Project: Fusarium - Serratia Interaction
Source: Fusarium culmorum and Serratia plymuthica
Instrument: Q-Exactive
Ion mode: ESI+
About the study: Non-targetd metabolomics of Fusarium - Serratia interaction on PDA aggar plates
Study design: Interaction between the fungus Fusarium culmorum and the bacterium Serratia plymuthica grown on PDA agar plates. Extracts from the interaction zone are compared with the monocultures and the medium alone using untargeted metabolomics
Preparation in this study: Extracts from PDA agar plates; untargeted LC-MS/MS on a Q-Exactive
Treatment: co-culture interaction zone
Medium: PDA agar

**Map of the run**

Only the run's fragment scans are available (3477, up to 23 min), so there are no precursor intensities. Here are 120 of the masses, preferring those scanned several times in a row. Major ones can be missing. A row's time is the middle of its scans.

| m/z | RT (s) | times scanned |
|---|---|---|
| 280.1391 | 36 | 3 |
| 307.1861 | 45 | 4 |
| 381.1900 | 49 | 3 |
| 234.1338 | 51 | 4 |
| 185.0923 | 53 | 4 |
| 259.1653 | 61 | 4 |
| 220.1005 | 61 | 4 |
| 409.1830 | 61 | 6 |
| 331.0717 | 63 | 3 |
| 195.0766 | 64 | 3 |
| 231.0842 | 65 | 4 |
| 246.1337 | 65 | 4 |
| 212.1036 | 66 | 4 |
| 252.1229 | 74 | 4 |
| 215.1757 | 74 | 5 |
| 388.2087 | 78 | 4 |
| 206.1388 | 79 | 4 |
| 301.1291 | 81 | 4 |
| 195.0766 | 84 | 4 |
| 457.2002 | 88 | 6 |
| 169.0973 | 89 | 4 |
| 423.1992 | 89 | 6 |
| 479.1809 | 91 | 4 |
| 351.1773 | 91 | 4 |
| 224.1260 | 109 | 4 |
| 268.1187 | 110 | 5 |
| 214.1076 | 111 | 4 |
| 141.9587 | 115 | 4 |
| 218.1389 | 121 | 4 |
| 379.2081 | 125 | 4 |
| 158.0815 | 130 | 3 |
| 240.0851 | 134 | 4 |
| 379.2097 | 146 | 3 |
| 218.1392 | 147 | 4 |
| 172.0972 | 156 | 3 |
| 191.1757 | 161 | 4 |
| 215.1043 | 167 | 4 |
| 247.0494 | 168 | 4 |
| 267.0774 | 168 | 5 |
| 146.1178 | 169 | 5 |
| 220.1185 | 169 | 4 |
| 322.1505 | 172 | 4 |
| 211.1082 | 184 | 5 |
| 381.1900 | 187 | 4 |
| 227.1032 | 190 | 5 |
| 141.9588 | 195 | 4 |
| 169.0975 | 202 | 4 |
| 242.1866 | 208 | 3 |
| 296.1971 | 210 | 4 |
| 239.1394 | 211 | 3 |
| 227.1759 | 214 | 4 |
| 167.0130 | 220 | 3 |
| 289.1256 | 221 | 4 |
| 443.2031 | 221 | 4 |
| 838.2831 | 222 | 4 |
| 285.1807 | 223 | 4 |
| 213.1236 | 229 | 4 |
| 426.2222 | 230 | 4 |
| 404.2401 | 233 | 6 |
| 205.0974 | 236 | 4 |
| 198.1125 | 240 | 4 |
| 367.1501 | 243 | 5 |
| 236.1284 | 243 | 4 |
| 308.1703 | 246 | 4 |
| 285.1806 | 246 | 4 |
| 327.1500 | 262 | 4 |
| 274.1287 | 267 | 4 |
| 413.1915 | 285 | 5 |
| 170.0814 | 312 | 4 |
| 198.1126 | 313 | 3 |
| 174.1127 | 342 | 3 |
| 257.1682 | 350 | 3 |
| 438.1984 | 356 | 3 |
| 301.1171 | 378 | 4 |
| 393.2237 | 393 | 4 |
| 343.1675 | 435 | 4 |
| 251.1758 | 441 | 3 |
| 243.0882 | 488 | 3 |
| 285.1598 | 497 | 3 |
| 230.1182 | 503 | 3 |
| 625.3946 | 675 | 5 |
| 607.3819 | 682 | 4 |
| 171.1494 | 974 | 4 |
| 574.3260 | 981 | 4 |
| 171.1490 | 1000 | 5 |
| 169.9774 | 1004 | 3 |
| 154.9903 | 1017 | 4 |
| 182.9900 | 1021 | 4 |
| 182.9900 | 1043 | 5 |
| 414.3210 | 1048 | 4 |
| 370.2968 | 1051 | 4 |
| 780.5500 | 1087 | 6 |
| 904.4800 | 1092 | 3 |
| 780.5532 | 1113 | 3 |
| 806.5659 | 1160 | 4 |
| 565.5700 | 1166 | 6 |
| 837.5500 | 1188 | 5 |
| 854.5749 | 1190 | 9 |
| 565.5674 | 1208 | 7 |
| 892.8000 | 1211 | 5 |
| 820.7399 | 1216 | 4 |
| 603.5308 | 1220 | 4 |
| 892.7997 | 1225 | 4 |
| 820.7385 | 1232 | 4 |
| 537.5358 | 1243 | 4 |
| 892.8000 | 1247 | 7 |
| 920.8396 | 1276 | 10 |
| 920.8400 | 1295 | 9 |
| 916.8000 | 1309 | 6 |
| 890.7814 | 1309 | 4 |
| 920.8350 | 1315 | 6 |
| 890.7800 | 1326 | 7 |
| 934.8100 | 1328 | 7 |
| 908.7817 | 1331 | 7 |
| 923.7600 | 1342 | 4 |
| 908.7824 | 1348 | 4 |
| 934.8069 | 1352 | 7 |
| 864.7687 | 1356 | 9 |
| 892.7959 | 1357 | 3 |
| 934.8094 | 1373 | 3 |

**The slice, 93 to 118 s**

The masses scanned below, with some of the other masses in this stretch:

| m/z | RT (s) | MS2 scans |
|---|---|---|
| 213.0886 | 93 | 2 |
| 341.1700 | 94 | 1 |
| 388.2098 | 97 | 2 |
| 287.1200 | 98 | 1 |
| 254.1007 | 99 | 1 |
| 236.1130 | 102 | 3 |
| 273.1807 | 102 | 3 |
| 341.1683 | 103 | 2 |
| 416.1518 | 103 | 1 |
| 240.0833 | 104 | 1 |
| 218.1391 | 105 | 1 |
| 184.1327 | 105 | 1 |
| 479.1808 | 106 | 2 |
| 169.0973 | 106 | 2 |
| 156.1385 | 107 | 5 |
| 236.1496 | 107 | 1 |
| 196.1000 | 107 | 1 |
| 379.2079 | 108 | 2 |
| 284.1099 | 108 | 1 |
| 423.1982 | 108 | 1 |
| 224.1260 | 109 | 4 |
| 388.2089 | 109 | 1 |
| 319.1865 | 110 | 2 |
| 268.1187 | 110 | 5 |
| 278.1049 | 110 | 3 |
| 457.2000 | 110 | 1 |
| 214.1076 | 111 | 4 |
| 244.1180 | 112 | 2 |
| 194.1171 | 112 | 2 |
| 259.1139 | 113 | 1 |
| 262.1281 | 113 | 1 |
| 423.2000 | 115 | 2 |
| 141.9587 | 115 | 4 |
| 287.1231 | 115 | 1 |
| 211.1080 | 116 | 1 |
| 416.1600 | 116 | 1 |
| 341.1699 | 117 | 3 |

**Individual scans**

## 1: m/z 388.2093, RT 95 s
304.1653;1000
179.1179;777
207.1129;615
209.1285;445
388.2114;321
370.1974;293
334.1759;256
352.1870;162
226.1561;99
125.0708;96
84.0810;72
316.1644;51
Likely formula C17H29N3O7 ([M+H]+, ion C17H30N3O7+). (p = 0.84).
Chance of each structure for C17H29N3O7 [M+H]+:
O=C(CNCCCCC1NC(=O)C2CCCN2C1=O)C(O)C(O)C(O)CO (in silico), p=0.20
other, p=0.80
Fragment ions:
84.0810 = C5H10N+
125.0708 = C6H9N2O+
179.1179 = C10H15N2O+
207.1129 = C11H15N2O2+
209.1285 = C11H17N2O2+
226.1561 = C11H20N3O2+
304.1653 = C16H22N3O3+
316.1644 = C17H22N3O3+
334.1759 = C17H24N3O4+ loss of 3 H2O
352.1870 = C17H26N3O5+ loss of 2 H2O
370.1974 = C17H28N3O6+ loss of H2O
388.2114 = C17H30N3O7+ (precursor)

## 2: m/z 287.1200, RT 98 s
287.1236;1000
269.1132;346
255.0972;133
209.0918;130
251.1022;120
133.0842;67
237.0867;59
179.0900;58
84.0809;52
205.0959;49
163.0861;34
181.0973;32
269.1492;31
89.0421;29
Fragments with one fitting formula: 84.0809 C5H10N+. Often a marker: 84.0809 (lysine or pipecolate immonium); isomers are possible.

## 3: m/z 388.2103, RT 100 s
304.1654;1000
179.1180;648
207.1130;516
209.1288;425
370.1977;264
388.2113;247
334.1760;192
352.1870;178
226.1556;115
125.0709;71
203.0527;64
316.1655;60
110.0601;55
Likely formula C17H29N3O7 ([M+H]+, ion C17H30N3O7+). (p = 0.84).
Chance of each structure for C17H29N3O7 [M+H]+:
O=C(CNCCCCC1NC(=O)C2CCCN2C1=O)C(O)C(O)C(O)CO (in silico), p=0.20
other, p=0.80
Fragment ions:
110.0601 = C6H8NO+
125.0709 = C6H9N2O+
179.1180 = C10H15N2O+
207.1130 = C11H15N2O2+
209.1288 = C11H17N2O2+
226.1556 = C11H20N3O2+
304.1654 = C16H22N3O3+
316.1655 = C17H22N3O3+
334.1760 = C17H24N3O4+ loss of 3 H2O
352.1870 = C17H26N3O5+ loss of 2 H2O
370.1977 = C17H28N3O6+ loss of H2O
388.2113 = C17H30N3O7+ (precursor)

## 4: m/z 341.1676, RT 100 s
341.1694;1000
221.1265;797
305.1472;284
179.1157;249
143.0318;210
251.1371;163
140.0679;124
Neutral losses: 2 H2O to 305.1472, C6H10O5 to 179.1157.

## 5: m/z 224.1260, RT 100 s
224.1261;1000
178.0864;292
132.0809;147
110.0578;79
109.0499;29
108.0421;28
Best ion formula, uncertain: C10H19NNaO3+.

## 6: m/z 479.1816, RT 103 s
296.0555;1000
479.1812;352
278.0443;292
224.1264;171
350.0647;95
Tentative formulas, best first: C26H27N2O7+ 0.51. Top candidate: [M+H]+ of C26H26N2O7. Assuming C26H27N2O7+: assigned product ions: 350.0647 C19H12NO6+, 296.0555 C16H10NO5+.

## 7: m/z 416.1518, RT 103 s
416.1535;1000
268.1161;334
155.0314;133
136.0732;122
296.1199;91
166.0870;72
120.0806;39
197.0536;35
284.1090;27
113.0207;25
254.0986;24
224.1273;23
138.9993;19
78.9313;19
Fragments with one fitting formula: 166.0870 C9H12NO2+, 120.0806 C8H10N+.

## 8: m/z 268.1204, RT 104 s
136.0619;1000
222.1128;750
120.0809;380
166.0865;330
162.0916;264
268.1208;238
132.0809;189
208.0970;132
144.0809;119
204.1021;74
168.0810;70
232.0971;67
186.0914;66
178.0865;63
Likely formula C13H17NO5 ([M+H]+, ion C13H18NO5+). (p = 0.72).
Fragment ions:
120.0809 = C8H10N+
132.0809 = C9H10N+
144.0809 = C10H10N+
162.0916 = C10H12NO+
166.0865 = C9H12NO2+
168.0810 = C12H10N+
178.0865 = C10H12NO2+ loss of C3H6O3
186.0914 = C12H12NO+
204.1021 = C12H14NO2+ loss of CH2O2 + H2O
208.0970 = C11H14NO3+ loss of C2H4O2
222.1128 = C12H16NO3+ loss of CH2O2
232.0971 = C13H14NO3+ loss of 2 H2O
268.1208 = C13H18NO5+ (precursor)

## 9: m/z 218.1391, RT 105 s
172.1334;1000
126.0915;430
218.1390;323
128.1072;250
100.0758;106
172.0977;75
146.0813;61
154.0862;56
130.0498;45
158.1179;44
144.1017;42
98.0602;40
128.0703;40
Composition C10H20NO4+; not identified further. (p = 1.00).
Fragment ions:
98.0602 = C5H8NO+
100.0758 = C5H10NO+
126.0915 = C7H12NO+ loss of C3H8O3
128.0703 = C6H10NO2+ loss of C4H10O2
128.1072 = C7H14NO+ loss of C3H6O3
130.0498 = C5H8NO3+ loss of C5H12O
144.1017 = C7H14NO2+ loss of C3H6O2
146.0813 = C6H12NO3+ loss of C4H8O
154.0862 = C8H12NO2+
158.1179 = C8H16NO2+ loss of C2H4O2
172.0977 = C8H14NO3+ loss of C2H6O
172.1334 = C9H18NO2+ loss of CH2O2
218.1390 = C10H20NO4+ (precursor)

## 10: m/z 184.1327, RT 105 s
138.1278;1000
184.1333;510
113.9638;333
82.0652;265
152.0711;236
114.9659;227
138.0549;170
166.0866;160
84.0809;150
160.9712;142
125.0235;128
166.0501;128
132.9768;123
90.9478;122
Likely formula C10H17NO2 ([M+H]+, ion C10H18NO2+).

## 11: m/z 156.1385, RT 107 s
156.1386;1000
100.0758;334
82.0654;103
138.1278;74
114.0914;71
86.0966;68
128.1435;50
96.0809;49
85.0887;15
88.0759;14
Composition C9H18NO+; not identified further. Possibly formed in the source. (p = 0.99).
Fragment ions:
82.0654 = C5H8N+ loss of C4H10O
86.0966 = C5H12N+ loss of C4H6O
88.0759 = C4H10NO+ loss of C5H8
96.0809 = C6H10N+ loss of C3H8O
100.0758 = C5H10NO+ loss of C4H8
114.0914 = C6H12NO+ loss of C3H6
128.1435 = C8H18N+ loss of CO
138.1278 = C9H16N+ loss of H2O
156.1386 = C9H18NO+ (precursor)

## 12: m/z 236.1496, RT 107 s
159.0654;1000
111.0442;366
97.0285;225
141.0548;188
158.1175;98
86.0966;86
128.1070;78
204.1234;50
Composition C10H22NO5+; not identified further. (p = 0.94).
Fragment ions:
86.0966 = C5H12N+
97.0285 = C5H5O2+
111.0442 = C6H7O2+
128.1070 = C7H14NO+
141.0548 = C7H9O3+
158.1175 = C8H16NO2+ loss of C2H6O3
159.0654 = C7H11O4+
204.1234 = C9H18NO4+ loss of CH4O

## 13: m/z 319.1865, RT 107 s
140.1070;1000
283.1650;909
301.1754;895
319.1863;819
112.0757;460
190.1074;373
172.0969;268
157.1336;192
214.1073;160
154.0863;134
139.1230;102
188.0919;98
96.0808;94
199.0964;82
Likely formula C14H26N2O6 ([M+H]+, ion C14H27N2O6+). (p = 0.75).
Fragment ions:
96.0808 = C6H10N+
112.0757 = C6H10NO+
139.1230 = C8H15N2+
140.1070 = C8H14NO+
154.0863 = C8H12NO2+
157.1336 = C8H17N2O+
172.0969 = C8H14NO3+
188.0919 = C8H14NO4+
190.1074 = C8H16NO4+
199.0964 = C10H15O4+
214.1073 = C10H16NO4+
283.1650 = C14H23N2O4+ loss of 2 H2O
301.1754 = C14H25N2O5+ loss of H2O
319.1863 = C14H27N2O6+ (precursor)

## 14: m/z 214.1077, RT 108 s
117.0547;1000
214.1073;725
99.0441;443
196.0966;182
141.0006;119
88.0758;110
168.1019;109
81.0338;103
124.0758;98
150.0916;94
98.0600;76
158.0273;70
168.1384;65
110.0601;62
Composition C10H16NO4+; not identified further. (p = 0.99).
Fragment ions:
81.0338 = C5H5O+
88.0758 = C4H10NO+
98.0600 = C5H8NO+
99.0441 = C5H7O2+
110.0601 = C6H8NO+
117.0547 = C5H9O3+ loss of C5H7NO
124.0758 = C7H10NO+ loss of C3H6O3
150.0916 = C9H12NO+ loss of CH2O2 + H2O
168.1019 = C9H14NO2+ loss of CH2O2
196.0966 = C10H14NO3+ loss of H2O
214.1073 = C10H16NO4+ (precursor)

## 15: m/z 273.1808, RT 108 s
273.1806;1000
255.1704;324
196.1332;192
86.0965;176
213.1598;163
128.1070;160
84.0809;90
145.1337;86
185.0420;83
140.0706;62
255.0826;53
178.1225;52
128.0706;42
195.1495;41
Likely formula C13H24N2O4 ([M+H]+, ion C13H25N2O4+). (p = 0.98).
Chance of each structure for C13H24N2O4 [M+H]+:
CC(=O)NCCCCCNC(=O)CCCCC(=O)O (in silico), p=0.19
other, p=0.81
Fragment ions:
84.0809 = C5H10N+
86.0965 = C5H12N+
128.0706 = C6H10NO2+
128.1070 = C7H14NO+
140.0706 = C7H10NO2+
145.1337 = C7H17N2O+
178.1225 = C11H16NO+
195.1495 = C11H19N2O+ loss of C2H6O3
196.1332 = C11H18NO2+ loss of C2H7NO2
213.1598 = C11H21N2O2+ loss of C2H4O2
255.1704 = C13H23N2O3+ loss of H2O
273.1806 = C13H25N2O4+ (precursor)

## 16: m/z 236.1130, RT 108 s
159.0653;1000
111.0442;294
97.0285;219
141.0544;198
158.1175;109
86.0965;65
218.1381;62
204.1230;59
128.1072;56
Likely formula C9H14O6 ([M+NH4]+, ion C9H18NO6+). (p = 0.97). Likely class: Carboxylic acids and derivatives.
Chance of each structure for C9H14O6 [M+NH4]+:
triacetin, CC(=O)OCC(COC(C)=O)OC(C)=O, p=0.38
CC(=O)OCC1OCOC2COCOC21, p=0.04
[2-(acetyloxymethyl)-1,3-dioxolan-2-yl]methyl acetate, CC(=O)OCC1(COC(C)=O)OCCO1, p=0.04
other, p=0.54
Fragment ions:
97.0285 = C5H5O2+
111.0442 = C6H7O2+
141.0544 = C7H9O3+
158.1175 = C8H16NO2+ loss of CH2O4
159.0653 = C7H11O4+ loss of C2H7NO2

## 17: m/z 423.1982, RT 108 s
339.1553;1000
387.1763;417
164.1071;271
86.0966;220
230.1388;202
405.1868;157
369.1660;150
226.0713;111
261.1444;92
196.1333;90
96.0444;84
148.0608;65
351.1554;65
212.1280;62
Likely formula C17H30N2O10 ([M+H]+, ion C17H31N2O10+). (p = 0.99).
Chance of each structure for C17H30N2O10 [M+H]+:
CC(C)CC(NCC(=O)C(O)C(O)C(O)CO)C(=O)NC(CCC(=O)O)C(=O)O (in silico), p=0.14
N-Fructosyl isoleucylglutamate, CCC(C)C(NCC1(O)OCC(O)C(O)C1O)C(=O)NC(CCC(=O)O)C(=O)O, p=0.05
CCC(C)C(NCC(=O)C(O)C(O)C(O)CO)C(=O)NC(CCC(=O)O)C(=O)O (in silico), p=0.03
other, p=0.78
Fragment ions:
86.0966 = C5H12N+
96.0444 = C5H6NO+
148.0608 = C5H10NO4+
164.1071 = C10H14NO+
196.1333 = C11H18NO2+
212.1280 = C11H18NO3+
226.0713 = C10H12NO5+
230.1388 = C11H20NO4+
261.1444 = C11H21N2O5+
339.1553 = C16H23N2O6+
351.1554 = C17H23N2O6+
369.1660 = C17H25N2O7+ loss of 3 H2O
387.1763 = C17H27N2O8+ loss of 2 H2O
405.1868 = C17H29N2O9+ loss of H2O

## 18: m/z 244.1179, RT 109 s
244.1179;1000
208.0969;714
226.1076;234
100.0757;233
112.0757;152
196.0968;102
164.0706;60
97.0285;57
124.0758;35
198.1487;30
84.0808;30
Composition C11H18NO5+; not identified further. (p = 0.99).
Chance of each structure for C11H19NO6 [M+H-H2O]+:
O=C1CCCCN1CC1(O)OC(CO)C(O)C1O (in silico), p=0.09
O=C1CCCCN1CC1(O)OCC(O)C(O)C1O (in silico), p=0.04
other, p=0.87
Fragment ions:
84.0808 = C5H10N+
97.0285 = C5H5O2+
100.0757 = C5H10NO+
112.0757 = C6H10NO+
124.0758 = C7H10NO+
164.0706 = C9H10NO2+
196.0968 = C10H14NO3+ loss of CH4O2
208.0969 = C11H14NO3+ loss of 2 H2O
226.1076 = C11H16NO4+ loss of H2O
244.1179 = C11H18NO5+ (precursor)

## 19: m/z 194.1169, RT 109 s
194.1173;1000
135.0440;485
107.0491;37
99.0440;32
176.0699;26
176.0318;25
Composition C11H16NO2+; not identified further. (p = 0.99).
Fragment ions:
99.0440 = C5H7O2+ loss of C6H9N
107.0491 = C7H7O+ loss of C4H9NO
135.0440 = C8H7O2+ loss of C3H9N
194.1173 = C11H16NO2+ (precursor)

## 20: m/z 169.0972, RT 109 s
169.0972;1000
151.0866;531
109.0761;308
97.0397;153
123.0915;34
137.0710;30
Likely formula C8H12N2O2 ([M+H]+, ion C8H13N2O2+). (p = 0.97).
Fragment ions:
97.0397 = C4H5N2O+ loss of C4H8O
109.0761 = C6H9N2+ loss of C2H4O2
123.0915 = C7H11N2+ loss of CH2O2
137.0710 = C7H9N2O+ loss of CH4O
151.0866 = C8H11N2O+ loss of H2O
169.0972 = C8H13N2O2+ (precursor)

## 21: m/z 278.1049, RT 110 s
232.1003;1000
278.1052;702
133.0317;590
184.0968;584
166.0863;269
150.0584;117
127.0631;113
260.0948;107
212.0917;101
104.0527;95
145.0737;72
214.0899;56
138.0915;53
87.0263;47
Likely formula C11H19NO5S ([M+H]+, ion C11H20NO5S+). (p = 0.98).
Fragment ions:
87.0263 = C4H7S+
104.0527 = C4H10NS+
133.0317 = C5H9O2S+
138.0915 = C8H12NO+
150.0584 = C5H12NO2S+
166.0863 = C9H12NO2+
184.0968 = C9H14NO3+ loss of C2H6O2S
212.0917 = C10H14NO4+
214.0899 = C10H16NO2S+ loss of CH2O2 + H2O
232.1003 = C10H18NO3S+ loss of CH2O2
260.0948 = C11H18NO4S+ loss of H2O
278.1052 = C11H20NO5S+ (precursor)

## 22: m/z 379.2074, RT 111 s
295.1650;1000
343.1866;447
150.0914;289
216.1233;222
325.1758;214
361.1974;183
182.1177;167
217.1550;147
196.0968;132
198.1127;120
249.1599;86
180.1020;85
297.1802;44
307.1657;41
Likely formula C16H30N2O8 ([M+H]+, ion C16H31N2O8+). (p = 0.99). Likely class: Carboxylic acids and derivatives.
Chance of each structure for C16H30N2O8 [M+H]+:
CC(C)C(NC(=O)C(NCC(=O)C(O)C(O)C(O)CO)C(C)C)C(=O)O (in silico), p=0.15
CC(C)C(NC(=O)C(NCC1(O)OCC(O)C(O)C1O)C(C)C)C(=O)O (in silico), p=0.04
other, p=0.81
Fragment ions:
150.0914 = C9H12NO+
180.1020 = C10H14NO2+
182.1177 = C10H16NO2+
196.0968 = C10H14NO3+
198.1127 = C10H16NO3+
216.1233 = C10H18NO4+
217.1550 = C10H21N2O3+
249.1599 = C14H21N2O2+
295.1650 = C15H23N2O4+
297.1802 = C15H25N2O4+
307.1657 = C16H23N2O4+
325.1758 = C16H25N2O5+ loss of 3 H2O
343.1866 = C16H27N2O6+ loss of 2 H2O
361.1974 = C16H29N2O7+ loss of H2O

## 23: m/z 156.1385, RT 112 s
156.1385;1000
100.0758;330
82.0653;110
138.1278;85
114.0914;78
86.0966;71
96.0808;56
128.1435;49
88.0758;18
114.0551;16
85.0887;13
Composition C9H18NO+; not identified further. Possibly formed in the source. (p = 0.99).
Fragment ions:
82.0653 = C5H8N+ loss of C4H10O
86.0966 = C5H12N+ loss of C4H6O
88.0758 = C4H10NO+ loss of C5H8
96.0808 = C6H10N+ loss of C3H8O
100.0758 = C5H10NO+ loss of C4H8
114.0914 = C6H12NO+ loss of C3H6
128.1435 = C8H18N+ loss of CO
138.1278 = C9H16N+ loss of H2O
156.1385 = C9H18NO+ (precursor)

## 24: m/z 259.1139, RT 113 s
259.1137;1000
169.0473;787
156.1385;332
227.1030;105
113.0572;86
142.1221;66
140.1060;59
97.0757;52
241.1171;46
Unassigned.

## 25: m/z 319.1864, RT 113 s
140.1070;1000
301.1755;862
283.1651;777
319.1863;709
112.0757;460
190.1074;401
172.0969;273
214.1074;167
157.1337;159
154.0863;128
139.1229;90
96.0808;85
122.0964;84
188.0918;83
Likely formula C14H26N2O6 ([M+H]+, ion C14H27N2O6+). (p = 0.75).
Fragment ions:
96.0808 = C6H10N+
112.0757 = C6H10NO+
122.0964 = C8H12N+
139.1229 = C8H15N2+
140.1070 = C8H14NO+
154.0863 = C8H12NO2+
157.1337 = C8H17N2O+
172.0969 = C8H14NO3+
188.0918 = C8H14NO4+
190.1074 = C8H16NO4+
214.1074 = C10H16NO4+
283.1651 = C14H23N2O4+ loss of 2 H2O
301.1755 = C14H25N2O5+ loss of H2O
319.1863 = C14H27N2O6+ (precursor)

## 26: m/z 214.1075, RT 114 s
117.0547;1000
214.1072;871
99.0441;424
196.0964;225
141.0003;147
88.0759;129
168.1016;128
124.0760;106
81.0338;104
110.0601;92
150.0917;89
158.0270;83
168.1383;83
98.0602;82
Composition C10H16NO4+; not identified further. (p = 0.99).
Fragment ions:
81.0338 = C5H5O+
88.0759 = C4H10NO+
98.0602 = C5H8NO+
99.0441 = C5H7O2+
110.0601 = C6H8NO+
117.0547 = C5H9O3+ loss of C5H7NO
124.0760 = C7H10NO+ loss of C3H6O3
150.0917 = C9H12NO+ loss of CH2O2 + H2O
168.1016 = C9H14NO2+ loss of CH2O2
196.0964 = C10H14NO3+ loss of H2O
214.1072 = C10H16NO4+ (precursor)

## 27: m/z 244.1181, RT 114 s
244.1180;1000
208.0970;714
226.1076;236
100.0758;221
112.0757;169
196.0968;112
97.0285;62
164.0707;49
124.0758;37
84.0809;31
Composition C11H18NO5+; not identified further. (p = 0.99).
Fragment ions:
84.0809 = C5H10N+
97.0285 = C5H5O2+
100.0758 = C5H10NO+
112.0757 = C6H10NO+
124.0758 = C7H10NO+
164.0707 = C9H10NO2+
196.0968 = C10H14NO3+ loss of CH4O2
208.0970 = C11H14NO3+ loss of 2 H2O
226.1076 = C11H16NO4+ loss of H2O
244.1180 = C11H18NO5+ (precursor)

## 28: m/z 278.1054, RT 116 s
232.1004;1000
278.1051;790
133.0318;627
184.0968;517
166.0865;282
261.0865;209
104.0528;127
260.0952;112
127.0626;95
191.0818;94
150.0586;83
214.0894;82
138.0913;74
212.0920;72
Likely formula C11H19NO5S ([M+H]+, ion C11H20NO5S+). (p = 0.97).
Fragment ions:
104.0528 = C4H10NS+
133.0318 = C5H9O2S+
138.0913 = C8H12NO+
150.0586 = C5H12NO2S+
166.0865 = C9H12NO2+
184.0968 = C9H14NO3+ loss of C2H6O2S
212.0920 = C10H14NO4+
214.0894 = C10H16NO2S+ loss of CH2O2 + H2O
232.1004 = C10H18NO3S+ loss of CH2O2
260.0952 = C11H18NO4S+ loss of H2O
278.1051 = C11H20NO5S+ (precursor)

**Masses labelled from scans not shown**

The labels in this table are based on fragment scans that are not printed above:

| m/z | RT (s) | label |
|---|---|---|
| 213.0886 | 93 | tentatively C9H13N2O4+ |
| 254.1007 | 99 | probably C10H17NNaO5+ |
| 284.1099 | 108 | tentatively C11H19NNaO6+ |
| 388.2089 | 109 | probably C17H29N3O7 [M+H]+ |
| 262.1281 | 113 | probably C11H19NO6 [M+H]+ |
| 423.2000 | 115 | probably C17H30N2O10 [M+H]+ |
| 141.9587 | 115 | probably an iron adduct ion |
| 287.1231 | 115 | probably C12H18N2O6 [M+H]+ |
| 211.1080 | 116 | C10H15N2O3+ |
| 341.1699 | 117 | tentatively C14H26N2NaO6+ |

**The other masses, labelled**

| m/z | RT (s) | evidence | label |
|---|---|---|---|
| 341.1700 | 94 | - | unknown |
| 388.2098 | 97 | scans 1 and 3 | probably C17H29N3O7 [M+H]+ |
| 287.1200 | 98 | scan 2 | unknown |
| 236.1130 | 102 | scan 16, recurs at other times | probably C9H14O6 [M+NH4]+ (perhaps background, or a peak's tail) |
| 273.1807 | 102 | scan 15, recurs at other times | probably C13H24N2O4 [M+H]+ (perhaps background, or a peak's tail) |
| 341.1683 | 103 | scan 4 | unknown |
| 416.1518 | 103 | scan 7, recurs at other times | unknown (perhaps background, or a peak's tail) |
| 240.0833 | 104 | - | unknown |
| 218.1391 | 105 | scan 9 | C10H20NO4+ |
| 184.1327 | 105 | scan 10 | probably C10H17NO2 [M+H]+ |
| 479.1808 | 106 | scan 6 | unknown |
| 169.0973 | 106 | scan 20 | probably C8H12N2O2 [M+H]+ |
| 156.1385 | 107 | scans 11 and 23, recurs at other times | C9H18NO+ (perhaps background, or a peak's tail) |
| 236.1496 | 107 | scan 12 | C10H22NO5+ |
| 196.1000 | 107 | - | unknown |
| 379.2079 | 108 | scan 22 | probably C16H30N2O8 [M+H]+ |
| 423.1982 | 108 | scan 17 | probably C17H30N2O10 [M+H]+ |
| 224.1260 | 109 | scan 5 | tentatively C10H19NNaO3+ |
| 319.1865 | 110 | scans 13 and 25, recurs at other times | probably C14H26N2O6 [M+H]+ (perhaps background, or a peak's tail) |
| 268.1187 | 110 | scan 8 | probably C13H17NO5 [M+H]+ |
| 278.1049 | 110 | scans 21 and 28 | probably C11H19NO5S [M+H]+ |
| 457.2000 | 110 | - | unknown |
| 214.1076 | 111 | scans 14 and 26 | C10H16NO4+ |
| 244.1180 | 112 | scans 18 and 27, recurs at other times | C11H18NO5+ (perhaps background, or a peak's tail) |
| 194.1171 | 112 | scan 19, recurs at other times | C11H16NO2+ (perhaps background, or a peak's tail) |
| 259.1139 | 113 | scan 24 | unknown |
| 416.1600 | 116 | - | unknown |